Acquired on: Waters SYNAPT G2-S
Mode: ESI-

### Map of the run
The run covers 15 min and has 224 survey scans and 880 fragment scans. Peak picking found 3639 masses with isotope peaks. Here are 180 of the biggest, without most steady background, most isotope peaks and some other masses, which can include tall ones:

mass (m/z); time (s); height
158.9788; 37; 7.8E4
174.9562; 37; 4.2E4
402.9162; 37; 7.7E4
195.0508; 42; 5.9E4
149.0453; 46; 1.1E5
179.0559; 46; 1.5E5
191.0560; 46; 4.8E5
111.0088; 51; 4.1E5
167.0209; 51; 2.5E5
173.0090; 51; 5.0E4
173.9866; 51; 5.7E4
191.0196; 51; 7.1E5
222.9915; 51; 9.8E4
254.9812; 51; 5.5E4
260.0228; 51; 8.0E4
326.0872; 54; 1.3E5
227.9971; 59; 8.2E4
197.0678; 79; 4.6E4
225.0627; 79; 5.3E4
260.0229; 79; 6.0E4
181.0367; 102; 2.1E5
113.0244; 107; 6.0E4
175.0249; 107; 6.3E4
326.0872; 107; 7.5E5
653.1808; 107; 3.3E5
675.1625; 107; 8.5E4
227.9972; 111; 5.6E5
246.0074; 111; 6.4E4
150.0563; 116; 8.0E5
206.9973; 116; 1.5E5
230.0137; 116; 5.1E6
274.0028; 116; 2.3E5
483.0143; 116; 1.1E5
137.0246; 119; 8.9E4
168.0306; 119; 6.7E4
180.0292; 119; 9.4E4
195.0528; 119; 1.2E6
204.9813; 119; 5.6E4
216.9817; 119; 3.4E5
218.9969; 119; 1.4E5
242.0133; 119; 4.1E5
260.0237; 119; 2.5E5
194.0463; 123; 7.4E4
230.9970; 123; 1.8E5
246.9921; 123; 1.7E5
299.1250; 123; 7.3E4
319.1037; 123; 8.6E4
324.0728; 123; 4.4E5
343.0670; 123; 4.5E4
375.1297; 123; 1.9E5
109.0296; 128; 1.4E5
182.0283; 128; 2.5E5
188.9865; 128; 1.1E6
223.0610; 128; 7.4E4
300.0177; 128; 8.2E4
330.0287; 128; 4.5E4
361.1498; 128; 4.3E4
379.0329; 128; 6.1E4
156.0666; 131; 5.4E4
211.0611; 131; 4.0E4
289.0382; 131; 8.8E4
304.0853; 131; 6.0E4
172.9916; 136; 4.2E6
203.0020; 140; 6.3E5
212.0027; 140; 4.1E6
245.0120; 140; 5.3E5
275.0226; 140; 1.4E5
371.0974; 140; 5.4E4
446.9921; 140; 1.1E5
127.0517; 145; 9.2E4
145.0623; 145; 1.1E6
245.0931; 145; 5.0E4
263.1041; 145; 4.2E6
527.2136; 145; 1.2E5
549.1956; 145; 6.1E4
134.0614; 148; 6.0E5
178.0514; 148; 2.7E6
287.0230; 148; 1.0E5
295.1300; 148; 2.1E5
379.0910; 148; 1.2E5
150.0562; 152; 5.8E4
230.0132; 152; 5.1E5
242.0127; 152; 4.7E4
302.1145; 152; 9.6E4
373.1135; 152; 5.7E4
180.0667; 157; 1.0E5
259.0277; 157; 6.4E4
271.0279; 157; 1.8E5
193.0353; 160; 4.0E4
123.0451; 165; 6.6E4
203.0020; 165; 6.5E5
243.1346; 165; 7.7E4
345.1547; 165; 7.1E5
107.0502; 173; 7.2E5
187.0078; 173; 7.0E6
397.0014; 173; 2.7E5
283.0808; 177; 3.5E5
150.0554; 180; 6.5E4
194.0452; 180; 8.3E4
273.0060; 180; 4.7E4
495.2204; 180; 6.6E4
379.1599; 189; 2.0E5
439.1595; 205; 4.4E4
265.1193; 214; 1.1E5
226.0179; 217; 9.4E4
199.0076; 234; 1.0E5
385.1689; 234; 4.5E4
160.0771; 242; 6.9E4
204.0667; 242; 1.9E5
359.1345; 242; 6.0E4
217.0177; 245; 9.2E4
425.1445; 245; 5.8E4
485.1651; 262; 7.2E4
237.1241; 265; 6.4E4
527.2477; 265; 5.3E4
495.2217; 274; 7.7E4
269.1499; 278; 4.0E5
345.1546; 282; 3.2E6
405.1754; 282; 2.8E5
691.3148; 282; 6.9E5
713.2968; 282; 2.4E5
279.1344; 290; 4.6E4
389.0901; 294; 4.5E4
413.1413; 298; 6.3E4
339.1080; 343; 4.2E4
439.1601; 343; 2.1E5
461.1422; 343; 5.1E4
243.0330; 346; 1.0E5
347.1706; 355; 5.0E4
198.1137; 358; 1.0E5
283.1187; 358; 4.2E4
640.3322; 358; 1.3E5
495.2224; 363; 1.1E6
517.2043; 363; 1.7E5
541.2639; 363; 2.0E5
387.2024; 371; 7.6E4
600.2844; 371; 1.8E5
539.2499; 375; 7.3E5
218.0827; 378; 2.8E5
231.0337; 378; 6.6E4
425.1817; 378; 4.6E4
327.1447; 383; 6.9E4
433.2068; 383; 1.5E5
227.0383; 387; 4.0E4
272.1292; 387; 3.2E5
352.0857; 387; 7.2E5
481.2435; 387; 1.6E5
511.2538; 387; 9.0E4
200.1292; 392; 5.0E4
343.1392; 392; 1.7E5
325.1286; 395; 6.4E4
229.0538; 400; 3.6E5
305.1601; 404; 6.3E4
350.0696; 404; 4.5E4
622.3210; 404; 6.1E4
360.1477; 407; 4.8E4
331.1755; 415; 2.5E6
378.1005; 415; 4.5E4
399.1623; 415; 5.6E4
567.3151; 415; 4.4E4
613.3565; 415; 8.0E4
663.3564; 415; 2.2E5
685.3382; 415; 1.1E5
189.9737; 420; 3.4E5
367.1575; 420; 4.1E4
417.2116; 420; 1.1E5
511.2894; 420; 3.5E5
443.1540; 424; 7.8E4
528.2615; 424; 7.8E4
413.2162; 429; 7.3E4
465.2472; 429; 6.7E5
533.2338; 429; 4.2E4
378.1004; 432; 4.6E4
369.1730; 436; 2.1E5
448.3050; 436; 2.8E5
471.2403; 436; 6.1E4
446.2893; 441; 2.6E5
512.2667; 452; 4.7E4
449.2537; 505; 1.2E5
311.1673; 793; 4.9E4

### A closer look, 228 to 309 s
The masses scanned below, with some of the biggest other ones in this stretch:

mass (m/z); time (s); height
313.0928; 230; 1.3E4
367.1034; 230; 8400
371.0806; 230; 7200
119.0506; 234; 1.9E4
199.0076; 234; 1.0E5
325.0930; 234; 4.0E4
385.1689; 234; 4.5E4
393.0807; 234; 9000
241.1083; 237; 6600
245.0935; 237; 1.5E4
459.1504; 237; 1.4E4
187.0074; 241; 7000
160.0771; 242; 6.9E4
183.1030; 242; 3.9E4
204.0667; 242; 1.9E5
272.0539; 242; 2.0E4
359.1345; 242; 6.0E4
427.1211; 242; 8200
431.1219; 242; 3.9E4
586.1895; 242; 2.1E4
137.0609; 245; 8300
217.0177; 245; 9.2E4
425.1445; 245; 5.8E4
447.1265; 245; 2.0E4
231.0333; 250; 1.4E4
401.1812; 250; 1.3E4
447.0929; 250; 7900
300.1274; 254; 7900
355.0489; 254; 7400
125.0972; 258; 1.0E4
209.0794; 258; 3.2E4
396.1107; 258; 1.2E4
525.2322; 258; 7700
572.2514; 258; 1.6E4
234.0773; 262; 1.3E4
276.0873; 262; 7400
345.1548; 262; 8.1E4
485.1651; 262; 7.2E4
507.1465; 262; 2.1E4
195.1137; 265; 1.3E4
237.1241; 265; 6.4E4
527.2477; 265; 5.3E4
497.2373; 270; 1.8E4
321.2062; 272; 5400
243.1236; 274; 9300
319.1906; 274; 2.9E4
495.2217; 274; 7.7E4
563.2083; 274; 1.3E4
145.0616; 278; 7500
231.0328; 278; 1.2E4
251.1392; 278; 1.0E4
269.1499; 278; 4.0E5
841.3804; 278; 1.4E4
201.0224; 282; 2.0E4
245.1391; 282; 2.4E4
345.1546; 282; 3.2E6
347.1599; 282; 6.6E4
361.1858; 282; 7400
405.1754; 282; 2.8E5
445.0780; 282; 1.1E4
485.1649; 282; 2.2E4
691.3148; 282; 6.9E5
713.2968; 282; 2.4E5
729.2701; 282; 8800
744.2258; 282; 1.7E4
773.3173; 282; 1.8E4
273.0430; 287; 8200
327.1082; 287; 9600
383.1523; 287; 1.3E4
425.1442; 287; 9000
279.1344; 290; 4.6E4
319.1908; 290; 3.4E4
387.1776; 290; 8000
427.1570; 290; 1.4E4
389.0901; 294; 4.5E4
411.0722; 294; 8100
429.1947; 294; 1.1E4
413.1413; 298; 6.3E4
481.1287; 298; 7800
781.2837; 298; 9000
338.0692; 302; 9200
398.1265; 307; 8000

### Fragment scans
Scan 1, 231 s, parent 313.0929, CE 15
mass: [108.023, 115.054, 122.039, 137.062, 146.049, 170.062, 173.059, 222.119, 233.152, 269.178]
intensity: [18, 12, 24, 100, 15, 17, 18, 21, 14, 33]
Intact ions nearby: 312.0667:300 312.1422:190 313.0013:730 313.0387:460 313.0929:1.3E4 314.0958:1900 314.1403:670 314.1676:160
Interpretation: Ion formula probably C14H17O8-.

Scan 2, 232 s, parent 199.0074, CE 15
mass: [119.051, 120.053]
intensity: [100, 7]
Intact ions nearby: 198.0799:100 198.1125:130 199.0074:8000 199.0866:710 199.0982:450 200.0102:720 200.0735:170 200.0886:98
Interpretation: C8H7O4S-; most likely C8H8O4S as [M-H]-. No structure assigned.
Peak formulas, by exact mass:
  m/z 119.051 C8H7O- (loss of SO3)
Structure candidates for C8H8O4S [M-H]-, most likely first:
  4-vinylphenol sulfate, C=Cc1ccc(OS(=O)(=O)O)cc1, p=21%
  other, p=79%

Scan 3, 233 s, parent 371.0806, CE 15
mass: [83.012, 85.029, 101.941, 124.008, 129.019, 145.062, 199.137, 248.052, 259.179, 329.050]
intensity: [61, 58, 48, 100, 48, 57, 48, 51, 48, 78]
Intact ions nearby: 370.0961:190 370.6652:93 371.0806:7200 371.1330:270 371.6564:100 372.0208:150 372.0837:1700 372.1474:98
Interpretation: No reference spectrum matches. Formula candidates: C17H15N4O4S- 0.13.

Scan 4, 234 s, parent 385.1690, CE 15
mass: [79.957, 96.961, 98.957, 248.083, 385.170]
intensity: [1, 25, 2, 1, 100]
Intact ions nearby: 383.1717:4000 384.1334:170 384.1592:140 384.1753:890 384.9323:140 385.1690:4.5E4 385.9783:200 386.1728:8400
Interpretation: Ion formula probably C19H29O6S-. A better scan would help confirm this.
Peak formulas, by exact mass:
  m/z 96.961 HO4S-
  m/z 385.170 C19H29O6S- precursor
Structure candidates for C19H30O6S [M-H]-, most likely first:
  CC12CCC(OS(=O)(=O)O)CC1=CCC1C2CCC2(C)C(O)C(O)CC12, p=8%
  11-beta-Hydroxyandrosterone-3-sulfate, CC12CC(O)C3C(CCC4CC(OS(=O)(=O)O)CCC43C)C1CCC2=O, p=7%
  other, p=85%

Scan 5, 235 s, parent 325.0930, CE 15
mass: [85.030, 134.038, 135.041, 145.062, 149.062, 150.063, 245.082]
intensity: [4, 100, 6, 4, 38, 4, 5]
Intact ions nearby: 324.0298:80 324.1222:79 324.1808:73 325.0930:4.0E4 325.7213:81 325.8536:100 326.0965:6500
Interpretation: C15H17O8-; most likely C15H18O8 as [M-H]-. No structure assigned. Likely class: Organooxygen compounds.
Peak formulas, by exact mass:
  m/z 85.030 C4H5O2-
  m/z 149.062 C9H9O2- (loss of C6H8O6)
  m/z 245.082 C14H13O4- (loss of CH4O4)
Structure candidates for C15H18O8 [M-H]-, most likely first:
  4-vinylguaiacol glucuronide, C=Cc1ccc(OC2OC(C(=O)O)C(O)C(O)C2O)c(OC)c1, p=45%
  other, p=55%

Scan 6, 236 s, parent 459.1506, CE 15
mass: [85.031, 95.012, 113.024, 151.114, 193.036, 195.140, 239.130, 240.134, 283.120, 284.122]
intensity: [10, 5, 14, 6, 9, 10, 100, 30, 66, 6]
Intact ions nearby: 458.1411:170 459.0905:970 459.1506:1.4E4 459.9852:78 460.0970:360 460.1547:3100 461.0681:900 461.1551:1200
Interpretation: Ion formula probably C20H27O12-. A better scan would help confirm this.
Peak formulas, by exact mass:
  m/z 85.031 C4H5O2-
  m/z 113.024 C5H5O3-
  m/z 151.114 C10H15O-
  m/z 193.036 C6H9O7-
  m/z 195.140 C12H19O2-
  m/z 239.130 C13H19O4-
  m/z 283.120 C14H19O6- (loss of C6H8O6)

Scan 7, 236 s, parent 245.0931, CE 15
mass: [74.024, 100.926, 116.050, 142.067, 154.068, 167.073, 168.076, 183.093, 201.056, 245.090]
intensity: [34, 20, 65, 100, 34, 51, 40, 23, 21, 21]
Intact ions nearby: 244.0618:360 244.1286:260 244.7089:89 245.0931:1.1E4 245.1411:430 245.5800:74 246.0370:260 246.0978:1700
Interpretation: C13H13N2O3-; most likely C13H14N2O3 as [M-H]-. No structure assigned.
Peak formulas, by exact mass:
  m/z 74.024 C2H4NO2- (loss of C11H9NO)
  m/z 116.050 C8H6N- (loss of C5H7NO3)
  m/z 142.067 C10H8N- (loss of C3H5NO3)
  m/z 167.073 C9H11O3- (loss of C4H2N2)
  m/z 183.093 C12H11N2- (loss of CH2O3)
  m/z 201.056 C12H9O3- (loss of CH4N2)

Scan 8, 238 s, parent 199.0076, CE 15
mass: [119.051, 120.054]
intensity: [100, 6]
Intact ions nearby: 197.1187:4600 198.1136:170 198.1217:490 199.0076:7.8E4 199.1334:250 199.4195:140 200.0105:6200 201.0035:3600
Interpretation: C8H7O4S-; most likely C8H8O4S as [M-H]-. No structure assigned.
Peak formulas, by exact mass:
  m/z 119.051 C8H7O- (loss of SO3)
Structure candidates for C8H8O4S [M-H]-, most likely first:
  4-vinylphenol sulfate, C=Cc1ccc(OS(=O)(=O)O)cc1, p=21%
  other, p=79%

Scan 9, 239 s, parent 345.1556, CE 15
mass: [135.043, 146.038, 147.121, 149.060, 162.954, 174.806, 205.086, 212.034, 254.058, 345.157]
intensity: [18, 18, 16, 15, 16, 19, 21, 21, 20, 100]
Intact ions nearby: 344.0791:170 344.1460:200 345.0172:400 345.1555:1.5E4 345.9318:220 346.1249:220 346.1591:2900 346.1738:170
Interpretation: Ion formula probably C16H25O8-. A better scan would help confirm this. Much of the strong signal is not assigned to this ion.

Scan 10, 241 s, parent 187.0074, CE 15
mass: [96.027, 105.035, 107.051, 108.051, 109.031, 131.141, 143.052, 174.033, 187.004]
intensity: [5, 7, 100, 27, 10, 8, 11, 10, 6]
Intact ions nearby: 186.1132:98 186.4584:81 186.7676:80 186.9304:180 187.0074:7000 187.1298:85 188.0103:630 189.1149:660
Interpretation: C7H7O4S-; most likely C7H8O4S as [M-H]-. No structure assigned. A better scan would help confirm this.
Peak formulas, by exact mass:
  m/z 105.035 C7H5O- (loss of H2O3S)
  m/z 107.051 C7H7O- (loss of SO3)
Structure candidates for C7H8O4S [M-H]-, most likely first:
  p-Cresol sulfate, Cc1ccc(OS(=O)(=O)O)cc1, p=32%
  o-cresol sulfate, Cc1ccccc1OS(=O)(=O)O, p=3%
  other, p=65%

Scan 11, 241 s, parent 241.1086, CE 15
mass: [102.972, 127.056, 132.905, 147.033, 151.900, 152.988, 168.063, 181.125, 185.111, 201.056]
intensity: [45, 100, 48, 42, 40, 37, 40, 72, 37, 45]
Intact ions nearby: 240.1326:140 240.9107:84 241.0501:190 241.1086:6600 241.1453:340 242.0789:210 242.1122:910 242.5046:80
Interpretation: Ion formula probably C12H17O5-. A better scan would help confirm this. Much of the strong signal is not assigned to this ion.

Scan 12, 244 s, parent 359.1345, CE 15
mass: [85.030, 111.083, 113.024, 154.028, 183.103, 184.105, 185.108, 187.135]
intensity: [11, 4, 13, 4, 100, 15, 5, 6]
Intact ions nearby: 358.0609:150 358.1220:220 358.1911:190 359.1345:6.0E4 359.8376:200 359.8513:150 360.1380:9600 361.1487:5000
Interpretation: Ion formula probably C16H23O9-. A better scan would help confirm this.
Peak formulas, by exact mass:
  m/z 85.030 C4H5O2-
  m/z 113.024 C5H5O3-
  m/z 183.103 C10H15O3- (loss of C6H8O6)
  m/z 187.135 C10H19O3- (loss of C6H4O6)

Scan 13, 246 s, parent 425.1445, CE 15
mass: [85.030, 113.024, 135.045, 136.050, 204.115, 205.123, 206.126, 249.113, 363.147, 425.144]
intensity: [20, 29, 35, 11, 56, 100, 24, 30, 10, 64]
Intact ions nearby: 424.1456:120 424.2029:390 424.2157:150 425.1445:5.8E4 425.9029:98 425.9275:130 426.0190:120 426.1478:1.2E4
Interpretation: C20H25O10-; most likely C20H26O10 as [M-H]-. No structure assigned. Likely class: Organooxygen compounds.
Peak formulas, by exact mass:
  m/z 85.030 C4H5O2-
  m/z 113.024 C5H5O3-
  m/z 135.045 C8H7O2-
  m/z 205.123 C13H17O2-
  m/z 249.113 C14H17O4- (loss of C6H8O6)
  m/z 363.147 C19H23O7- (loss of CH2O3)
  m/z 425.144 C20H25O10- precursor
Structure candidates for C20H26O10 [M-H]-, most likely first:
  delta-CEHC glucuronide, Cc1cc(OC2OC(C(=O)O)C(O)C(O)C2O)cc2c1OC(C)(CCC(=O)O)CC2, p=43%
  CC(=CCC(=O)O)CCc1cc(O)c(C)cc1OC1OC(C(=O)O)C(O)C(O)C1O (in silico), p=4%
  other, p=53%

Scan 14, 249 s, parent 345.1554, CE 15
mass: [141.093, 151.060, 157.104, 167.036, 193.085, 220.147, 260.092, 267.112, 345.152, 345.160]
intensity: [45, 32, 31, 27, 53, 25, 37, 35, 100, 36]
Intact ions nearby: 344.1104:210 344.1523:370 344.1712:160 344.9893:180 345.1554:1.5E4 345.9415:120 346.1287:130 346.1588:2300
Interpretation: Ion formula probably C16H25O8-.
Peak formulas, by exact mass:
  m/z 141.093 C8H13O2-
  m/z 151.060 C5H11O5- (loss of C11H14O3)
  m/z 157.104 C12H13-
  m/z 167.036 C8H7O4- (loss of C8H18O4)
  m/z 345.152 C16H25O8- precursor
  m/z 345.160 C16H25O8- precursor

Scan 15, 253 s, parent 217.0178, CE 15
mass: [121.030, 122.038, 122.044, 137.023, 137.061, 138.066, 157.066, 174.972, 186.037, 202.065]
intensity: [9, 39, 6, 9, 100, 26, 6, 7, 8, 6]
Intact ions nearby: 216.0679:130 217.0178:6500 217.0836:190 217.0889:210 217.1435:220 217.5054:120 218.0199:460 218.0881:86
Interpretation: C8H9O5S-; most likely C8H10O5S as [M-H]-. No structure assigned. Likely class: Organic sulfuric acids and derivatives. A better scan would help confirm this.
Peak formulas, by exact mass:
  m/z 121.030 C7H5O2- (loss of CH4O3S)
  m/z 137.023 C7H5O3- (loss of CH4O2S)
  m/z 137.061 C8H9O2- (loss of SO3)
  m/z 174.972 C5H3O5S- (loss of C3H6)
Structure candidates for C8H10O5S [M-H]-, most likely first:
  (5-ethyl-2-hydroxyphenyl)oxidanesulfonic acid, CCc1ccc(O)c(OS(=O)(=O)O)c1, p=14%
  2-methoxy-4-methylphenol sulfate, COc1cc(C)ccc1OS(=O)(=O)O, p=7%
  other, p=79%

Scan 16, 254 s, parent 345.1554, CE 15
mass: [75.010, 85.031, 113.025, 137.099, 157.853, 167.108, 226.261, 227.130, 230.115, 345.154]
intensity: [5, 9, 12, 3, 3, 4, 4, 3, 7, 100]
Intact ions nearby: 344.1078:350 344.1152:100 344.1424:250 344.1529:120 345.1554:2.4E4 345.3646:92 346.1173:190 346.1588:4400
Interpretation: Ion formula probably C16H25O8-.

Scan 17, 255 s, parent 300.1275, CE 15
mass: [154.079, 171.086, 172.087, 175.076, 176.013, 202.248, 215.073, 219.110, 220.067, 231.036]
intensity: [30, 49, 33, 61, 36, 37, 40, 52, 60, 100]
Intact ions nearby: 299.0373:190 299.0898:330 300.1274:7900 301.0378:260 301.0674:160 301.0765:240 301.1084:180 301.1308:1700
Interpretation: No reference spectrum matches. No confident formula. Mass differences fit C5H7NO3 to 171.086.

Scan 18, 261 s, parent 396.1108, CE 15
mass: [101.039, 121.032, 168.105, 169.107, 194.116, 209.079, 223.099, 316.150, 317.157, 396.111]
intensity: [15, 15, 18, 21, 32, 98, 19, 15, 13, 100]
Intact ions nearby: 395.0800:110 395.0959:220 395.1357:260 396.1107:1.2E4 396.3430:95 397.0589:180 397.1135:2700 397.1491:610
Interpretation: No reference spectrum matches. No confident formula.

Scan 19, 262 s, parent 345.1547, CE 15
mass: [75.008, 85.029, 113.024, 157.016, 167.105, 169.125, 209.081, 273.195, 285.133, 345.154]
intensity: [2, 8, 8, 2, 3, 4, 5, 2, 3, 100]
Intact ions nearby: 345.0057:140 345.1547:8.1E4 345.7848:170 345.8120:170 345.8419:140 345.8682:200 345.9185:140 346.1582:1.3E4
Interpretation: Ion formula probably C16H25O8-.
Peak formulas, by exact mass:
  m/z 75.008 C2H3O3-
  m/z 85.029 C4H5O2-
  m/z 113.024 C5H5O3-
  m/z 169.125 C10H17O2- (loss of C6H8O6)
  m/z 209.081 C11H13O4- (loss of C5H12O4)
  m/z 285.133 C14H21O6- (loss of C2H4O2)
  m/z 345.154 C16H25O8- precursor

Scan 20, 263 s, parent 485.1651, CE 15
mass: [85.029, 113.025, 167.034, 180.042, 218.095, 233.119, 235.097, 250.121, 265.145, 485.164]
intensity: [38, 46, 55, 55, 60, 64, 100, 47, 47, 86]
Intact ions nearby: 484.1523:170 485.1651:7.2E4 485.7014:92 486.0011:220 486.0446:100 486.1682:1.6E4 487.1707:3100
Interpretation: C22H29O12-; most likely C22H30O12 as [M-H]-. No structure assigned.
Peak formulas, by exact mass:
  m/z 85.029 C4H5O2-
  m/z 113.025 C5H5O3-
  m/z 167.034 C8H7O4-
  m/z 233.119 C14H17O3-
  m/z 235.097 C13H15O4-
  m/z 265.145 C15H21O4-
  m/z 485.164 C22H29O12- precursor

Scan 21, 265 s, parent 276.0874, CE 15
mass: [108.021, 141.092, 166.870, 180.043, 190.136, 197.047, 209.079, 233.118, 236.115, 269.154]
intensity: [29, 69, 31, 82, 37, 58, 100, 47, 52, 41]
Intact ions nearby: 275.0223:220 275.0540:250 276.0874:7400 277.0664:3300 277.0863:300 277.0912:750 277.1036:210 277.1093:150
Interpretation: Ion formula probably C14H14NO5-. A better scan would help confirm this. Much of the strong signal is not assigned to this ion.

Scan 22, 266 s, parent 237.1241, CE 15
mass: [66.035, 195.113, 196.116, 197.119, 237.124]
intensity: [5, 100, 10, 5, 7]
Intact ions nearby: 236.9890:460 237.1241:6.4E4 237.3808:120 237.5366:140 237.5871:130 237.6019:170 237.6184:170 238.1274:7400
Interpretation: C12H17N2O3-; most likely C12H18N2O3 as [M-H]-. No structure assigned. Likely class: Carboxylic acids and derivatives.
Peak formulas, by exact mass:
  m/z 66.035 C4H4N- (loss of C8H13NO3)
  m/z 195.113 C10H15N2O2- (loss of C2H2O)
  m/z 237.124 C12H17N2O3- precursor
Structure candidates for C12H18N2O3 [M-H]-, most likely first:
  CC(=O)NC(CCCCn1cccc1)C(=O)O (in silico), p=20%
  other, p=80%

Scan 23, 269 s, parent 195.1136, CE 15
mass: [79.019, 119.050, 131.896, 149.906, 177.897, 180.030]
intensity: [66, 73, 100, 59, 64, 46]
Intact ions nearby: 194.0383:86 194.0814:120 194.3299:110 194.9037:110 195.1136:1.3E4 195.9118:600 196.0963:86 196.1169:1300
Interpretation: Appears at about the same time as scan 22, which has this ion among its fragments, so it may be a piece broken off in the ion source. Going by this scan only: Ion formula probably C10H15N2O2-. May be an in-source fragment. Much of the strong signal is not assigned to this ion.

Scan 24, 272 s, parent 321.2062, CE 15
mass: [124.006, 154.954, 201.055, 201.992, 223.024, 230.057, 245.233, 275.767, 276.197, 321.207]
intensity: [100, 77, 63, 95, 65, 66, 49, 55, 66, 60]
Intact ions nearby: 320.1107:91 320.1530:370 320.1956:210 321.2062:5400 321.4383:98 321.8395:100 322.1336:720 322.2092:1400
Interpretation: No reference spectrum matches. No confident formula.

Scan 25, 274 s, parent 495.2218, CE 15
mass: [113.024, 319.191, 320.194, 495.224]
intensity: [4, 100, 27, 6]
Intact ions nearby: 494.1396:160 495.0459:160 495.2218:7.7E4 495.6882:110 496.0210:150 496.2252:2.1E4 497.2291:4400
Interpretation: C25H35O10-; most likely C25H36O10 as [M-H]-. No structure assigned.
Peak formulas, by exact mass:
  m/z 113.024 C5H5O3-
  m/z 319.191 C19H27O4- (loss of C6H8O6)
  m/z 495.224 C25H35O10- precursor

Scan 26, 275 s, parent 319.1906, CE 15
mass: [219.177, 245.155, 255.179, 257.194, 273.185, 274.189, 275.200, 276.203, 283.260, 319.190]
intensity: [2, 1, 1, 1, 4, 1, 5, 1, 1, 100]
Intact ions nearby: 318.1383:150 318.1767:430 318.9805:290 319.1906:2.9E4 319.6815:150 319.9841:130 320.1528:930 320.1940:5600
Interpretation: Comes out with scan 25, whose fragments include this mass, so it may be a piece broken off in the ion source. Going by this scan only: Composition C19H27O4-; not identified further.
Peak formulas, by exact mass:
  m/z 219.177 C15H23O- (loss of C4H4O3)
  m/z 245.155 C16H21O2- (loss of C3H6O2)
  m/z 273.185 C18H25O2- (loss of CH2O2)
  m/z 275.200 C18H27O2- (loss of CO2)
  m/z 319.190 C19H27O4- precursor

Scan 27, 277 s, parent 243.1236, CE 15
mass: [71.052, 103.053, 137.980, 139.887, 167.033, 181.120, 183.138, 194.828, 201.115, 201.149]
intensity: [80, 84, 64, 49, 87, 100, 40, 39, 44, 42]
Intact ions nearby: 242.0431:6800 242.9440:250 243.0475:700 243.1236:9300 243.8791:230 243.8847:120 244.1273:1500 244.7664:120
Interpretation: Ion formula probably C12H19O5-. A better scan would help confirm this. Much of the strong signal is not assigned to this ion.

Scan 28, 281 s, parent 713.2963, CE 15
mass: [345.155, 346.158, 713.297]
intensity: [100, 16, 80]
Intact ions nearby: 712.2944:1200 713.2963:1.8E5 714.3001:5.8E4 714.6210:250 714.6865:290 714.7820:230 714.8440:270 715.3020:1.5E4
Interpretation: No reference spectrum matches. Formula candidates: C29H49N2O18- 0.44; C31H54O14PS- 0.17.

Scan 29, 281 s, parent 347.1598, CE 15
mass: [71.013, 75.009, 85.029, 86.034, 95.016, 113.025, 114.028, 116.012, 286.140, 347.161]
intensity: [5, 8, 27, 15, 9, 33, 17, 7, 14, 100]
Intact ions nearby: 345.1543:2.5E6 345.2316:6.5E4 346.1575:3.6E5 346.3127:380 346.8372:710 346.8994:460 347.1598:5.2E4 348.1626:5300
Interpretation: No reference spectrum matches. No confident formula.

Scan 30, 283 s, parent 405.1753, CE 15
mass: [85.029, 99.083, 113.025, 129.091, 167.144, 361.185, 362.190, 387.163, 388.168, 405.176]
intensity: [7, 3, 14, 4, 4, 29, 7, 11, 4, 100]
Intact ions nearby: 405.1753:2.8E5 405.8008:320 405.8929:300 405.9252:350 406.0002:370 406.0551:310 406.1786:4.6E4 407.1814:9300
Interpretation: Ion formula probably C18H29O10-.
Peak formulas, by exact mass:
  m/z 85.029 C4H5O2-
  m/z 99.083 C6H11O-
  m/z 113.025 C5H5O3-
  m/z 167.144 C11H19O-
  m/z 361.185 C17H29O8- (loss of CO2)
  m/z 387.163 C18H27O9- (loss of H2O)
  m/z 405.176 C18H29O10- precursor

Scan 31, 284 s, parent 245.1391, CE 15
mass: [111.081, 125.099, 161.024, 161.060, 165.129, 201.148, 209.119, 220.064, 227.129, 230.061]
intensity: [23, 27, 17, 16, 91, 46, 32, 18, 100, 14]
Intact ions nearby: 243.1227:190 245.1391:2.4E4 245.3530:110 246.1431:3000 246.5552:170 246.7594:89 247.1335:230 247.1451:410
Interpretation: Composition C12H21O5-; not identified further.
Peak formulas, by exact mass:
  m/z 111.081 C7H11O- (loss of C5H10O4)
  m/z 125.099 C8H13O- (loss of C4H8O4)
  m/z 161.060 C10H9O2-
  m/z 165.129 C11H17O- (loss of CH4O4)
  m/z 209.119 C12H17O3- (loss of 2 H2O)
  m/z 227.129 C12H19O4- (loss of H2O)
Structure candidates for C12H22O5 [M-H]-, most likely first:
  5-hydroxydodecanedioic acid, O=C(O)CCCCCCC(O)CCCC(=O)O, p=17%
  6-hydroxydodecanedioic acid, O=C(O)CCCCCC(O)CCCCC(=O)O, p=14%
  2-hydroxydodecanedioic acid, O=C(O)CCCCCCCCCC(O)C(=O)O, p=14%
  4-hydroxydodecanedioic acid, O=C(O)CCCCCCCC(O)CCC(=O)O (in silico), p=3%
  other, p=52%

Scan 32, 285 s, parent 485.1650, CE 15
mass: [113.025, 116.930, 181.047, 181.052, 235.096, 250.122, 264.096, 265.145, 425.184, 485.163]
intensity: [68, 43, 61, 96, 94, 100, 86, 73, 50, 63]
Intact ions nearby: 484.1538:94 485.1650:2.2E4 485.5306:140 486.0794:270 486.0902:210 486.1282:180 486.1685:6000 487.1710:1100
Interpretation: Ion formula probably C22H29O12-. A better scan would help confirm this.

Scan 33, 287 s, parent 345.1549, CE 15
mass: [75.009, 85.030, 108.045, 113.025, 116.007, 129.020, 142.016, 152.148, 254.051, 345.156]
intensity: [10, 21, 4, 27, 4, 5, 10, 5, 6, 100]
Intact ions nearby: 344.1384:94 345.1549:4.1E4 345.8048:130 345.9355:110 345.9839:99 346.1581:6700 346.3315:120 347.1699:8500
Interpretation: Ion formula probably C16H25O8-.
Peak formulas, by exact mass:
  m/z 75.009 C2H3O3-
  m/z 85.030 C4H5O2-
  m/z 113.025 C5H5O3-
  m/z 129.020 C5H5O4-
  m/z 345.156 C16H25O8- precursor

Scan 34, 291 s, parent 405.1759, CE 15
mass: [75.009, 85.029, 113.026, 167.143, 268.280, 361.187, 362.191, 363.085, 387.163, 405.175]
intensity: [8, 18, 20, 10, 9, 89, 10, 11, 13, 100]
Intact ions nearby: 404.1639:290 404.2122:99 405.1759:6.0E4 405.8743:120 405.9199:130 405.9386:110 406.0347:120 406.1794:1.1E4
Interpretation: Elutes with scan 33, and together they fit one molecule, C16H26O8, as [M-H]- there and [M+CH3COO]- here. The ion is then C18H29O10-.
Peak formulas, by exact mass:
  m/z 75.009 C2H3O3-
  m/z 85.029 C4H5O2-
  m/z 167.143 C11H19O-
  m/z 361.187 C17H29O8- (loss of CO2)
  m/z 387.163 C18H27O9- (loss of H2O)
  m/z 405.175 C18H29O10- precursor

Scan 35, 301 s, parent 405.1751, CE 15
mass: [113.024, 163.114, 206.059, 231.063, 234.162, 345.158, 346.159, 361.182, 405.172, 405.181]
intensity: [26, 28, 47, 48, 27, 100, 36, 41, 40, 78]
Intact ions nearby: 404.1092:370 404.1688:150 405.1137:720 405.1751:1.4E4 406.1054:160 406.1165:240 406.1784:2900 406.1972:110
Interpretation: This mass peaks at the same time as that of scan 33, and together they fit one molecule, C16H26O8, as [M-H]- there and [M+CH3COO]- here. The ion is then C18H29O10-.

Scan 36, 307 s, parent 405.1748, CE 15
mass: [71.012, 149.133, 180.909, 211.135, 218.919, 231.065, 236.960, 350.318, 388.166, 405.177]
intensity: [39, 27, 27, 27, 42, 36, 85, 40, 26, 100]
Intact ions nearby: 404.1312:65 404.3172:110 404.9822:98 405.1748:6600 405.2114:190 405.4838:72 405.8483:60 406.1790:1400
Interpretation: This mass peaks at the same time as that of scan 33, and together they fit one molecule, C16H26O8, as [M-H]- there and [M+CH3COO]- here. So this ion is probably C18H29O10-.

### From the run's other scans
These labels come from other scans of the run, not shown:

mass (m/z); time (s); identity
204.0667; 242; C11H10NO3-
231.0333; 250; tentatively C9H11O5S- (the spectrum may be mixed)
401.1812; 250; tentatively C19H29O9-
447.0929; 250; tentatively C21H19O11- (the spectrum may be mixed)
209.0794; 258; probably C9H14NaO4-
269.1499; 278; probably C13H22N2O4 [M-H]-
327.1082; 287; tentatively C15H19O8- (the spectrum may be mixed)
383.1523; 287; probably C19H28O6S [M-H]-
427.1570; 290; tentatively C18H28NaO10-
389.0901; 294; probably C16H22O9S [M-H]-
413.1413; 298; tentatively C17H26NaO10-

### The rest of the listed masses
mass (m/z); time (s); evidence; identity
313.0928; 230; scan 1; tentatively C14H17O8-
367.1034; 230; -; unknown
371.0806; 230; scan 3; unknown
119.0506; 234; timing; probably an in-source fragment of the molecule that gives 199.0076 (C8H8O4S)
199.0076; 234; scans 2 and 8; probably C8H8O4S [M-H]-
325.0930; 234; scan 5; probably C15H18O8 [M-H]-
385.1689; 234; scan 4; tentatively C19H29O6S-
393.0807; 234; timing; probably [M-H+HCOONa]- of the molecule that gives 325.0930 (C15H18O8)
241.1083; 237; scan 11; tentatively C12H17O5- (the spectrum may be mixed)
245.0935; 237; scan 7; probably C13H14N2O3 [M-H]-
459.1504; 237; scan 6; tentatively C20H27O12-
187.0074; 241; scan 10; probably C7H8O4S [M-H]-
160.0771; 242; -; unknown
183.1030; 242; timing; probably an in-source fragment of the molecule that gives 359.1345 (tentatively C16H23O9-)
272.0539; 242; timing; probably [M-H+HCOONa]- of the molecule that gives 204.0667 (C11H11NO3)
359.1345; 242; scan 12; tentatively C16H23O9-
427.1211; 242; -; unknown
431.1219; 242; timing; probably [2M+Na-2H]- of the molecule that gives 204.0667 (C11H11NO3)
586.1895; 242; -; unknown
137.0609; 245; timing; probably an in-source fragment of the molecule that gives 217.0177 (C8H10O5S)
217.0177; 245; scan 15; probably C8H10O5S [M-H]-
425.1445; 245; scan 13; probably C20H26O10 [M-H]-
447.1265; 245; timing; probably [M+Na-2H]- of the molecule that gives 425.1445 (C20H26O10)
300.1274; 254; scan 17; unknown
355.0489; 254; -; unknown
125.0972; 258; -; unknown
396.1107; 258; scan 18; unknown
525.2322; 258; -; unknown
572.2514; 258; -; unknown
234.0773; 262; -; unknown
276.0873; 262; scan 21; tentatively C14H14NO5- (the spectrum may be mixed)
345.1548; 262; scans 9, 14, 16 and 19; tentatively C16H25O8- (the spectrum may be mixed)
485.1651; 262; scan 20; probably C22H30O12 [M-H]-
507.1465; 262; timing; probably [M+Na-2H]- of the molecule that gives 485.1651 (C22H30O12)
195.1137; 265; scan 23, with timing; C10H15N2O2-, probably an in-source fragment of the molecule that gives 237.1241 (C12H18N2O3)
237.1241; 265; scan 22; probably C12H18N2O3 [M-H]-
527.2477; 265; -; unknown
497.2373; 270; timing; probably [2M+Na-2H]- of the molecule that gives 237.1241 (C12H18N2O3)
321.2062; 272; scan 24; unknown
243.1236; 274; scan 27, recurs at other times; tentatively C12H19O5- (the spectrum may be mixed) (perhaps background, or a peak's tail)
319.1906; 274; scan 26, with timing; C19H27O4-, probably an in-source fragment of the molecule that gives 495.2217 (C25H36O10)
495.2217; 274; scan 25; probably C25H36O10 [M-H]-
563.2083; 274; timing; probably [M-H+HCOONa]- of the molecule that gives 495.2217 (C25H36O10)
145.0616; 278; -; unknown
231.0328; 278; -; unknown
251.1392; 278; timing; probably [M-H-H2O]- of the molecule that gives 269.1499 (C13H22N2O4)
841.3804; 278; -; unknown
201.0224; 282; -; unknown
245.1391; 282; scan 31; C12H21O5-
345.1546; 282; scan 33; tentatively C16H25O8-, which with 405.1754, 691.3148 and 713.2968 fits [M-H]- of C16H26O8
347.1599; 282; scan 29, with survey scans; probably an isotope peak of 345.1546
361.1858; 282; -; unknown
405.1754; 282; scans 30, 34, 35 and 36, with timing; probably [M+CH3COO]- of the molecule that gives 345.1546 (tentatively C16H26O8)
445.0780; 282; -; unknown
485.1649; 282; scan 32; tentatively C22H29O12-
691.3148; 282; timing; probably [2M-H]- of the molecule that gives 345.1546 (tentatively C16H26O8)
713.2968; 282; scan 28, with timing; probably [2M+Na-2H]- of the molecule that gives 345.1546 (tentatively C16H26O8)
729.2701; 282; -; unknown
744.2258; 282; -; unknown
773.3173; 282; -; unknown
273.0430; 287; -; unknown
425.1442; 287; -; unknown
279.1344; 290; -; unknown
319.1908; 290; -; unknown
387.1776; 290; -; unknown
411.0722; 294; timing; probably [M+Na-2H]- of the molecule that gives 389.0901 (C16H22O9S)
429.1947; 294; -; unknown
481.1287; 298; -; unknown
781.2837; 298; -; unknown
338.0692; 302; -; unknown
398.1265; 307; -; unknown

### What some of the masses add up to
- At 234 s, 2 masses probably come from one molecule, C8H8O4S: 199.0076 [M-H]- and 119.0506 fragment.
- At 234 s, 2 masses probably come from one molecule, C15H18O8: 325.0930 [M-H]- and 393.0807 [M-H+HCOONa]-.
- At 242 s, 3 masses probably come from one molecule, C11H11NO3: 204.0667 [M-H]-, 272.0539 [M-H+HCOONa]- and 431.1219 [2M+Na-2H]-.
- At 245 s, 2 masses probably come from one molecule, C8H10O5S: 217.0177 [M-H]- and 137.0609 fragment.
- At 245 s, 2 masses probably come from one molecule, C20H26O10: 425.1445 [M-H]- and 447.1265 [M+Na-2H]-.
- At 262 s, 2 masses probably come from one molecule, C22H30O12: 485.1651 [M-H]- and 507.1465 [M+Na-2H]-.
- At 265 s, 3 masses probably come from one molecule, C12H18N2O3: 237.1241 [M-H]-, 497.2373 [2M+Na-2H]- and 195.1137 fragment.
- At 274 s, 3 masses probably come from one molecule, C25H36O10: 495.2217 [M-H]-, 563.2083 [M-H+HCOONa]- and 319.1906 fragment.
- At 278 s, 2 masses probably come from one molecule, C13H22N2O4: 269.1499 [M-H]- and 251.1392 [M-H-H2O]-.
- At 282 s, 4 masses probably come from one molecule, C16H26O8: 345.1546 [M-H]-, 405.1754 [M+CH3COO]-, 691.3148 [2M-H]- and 713.2968 [2M+Na-2H]-.
- At 294 s, 2 masses probably come from one molecule, C16H22O9S: 389.0901 [M-H]- and 411.0722 [M+Na-2H]-.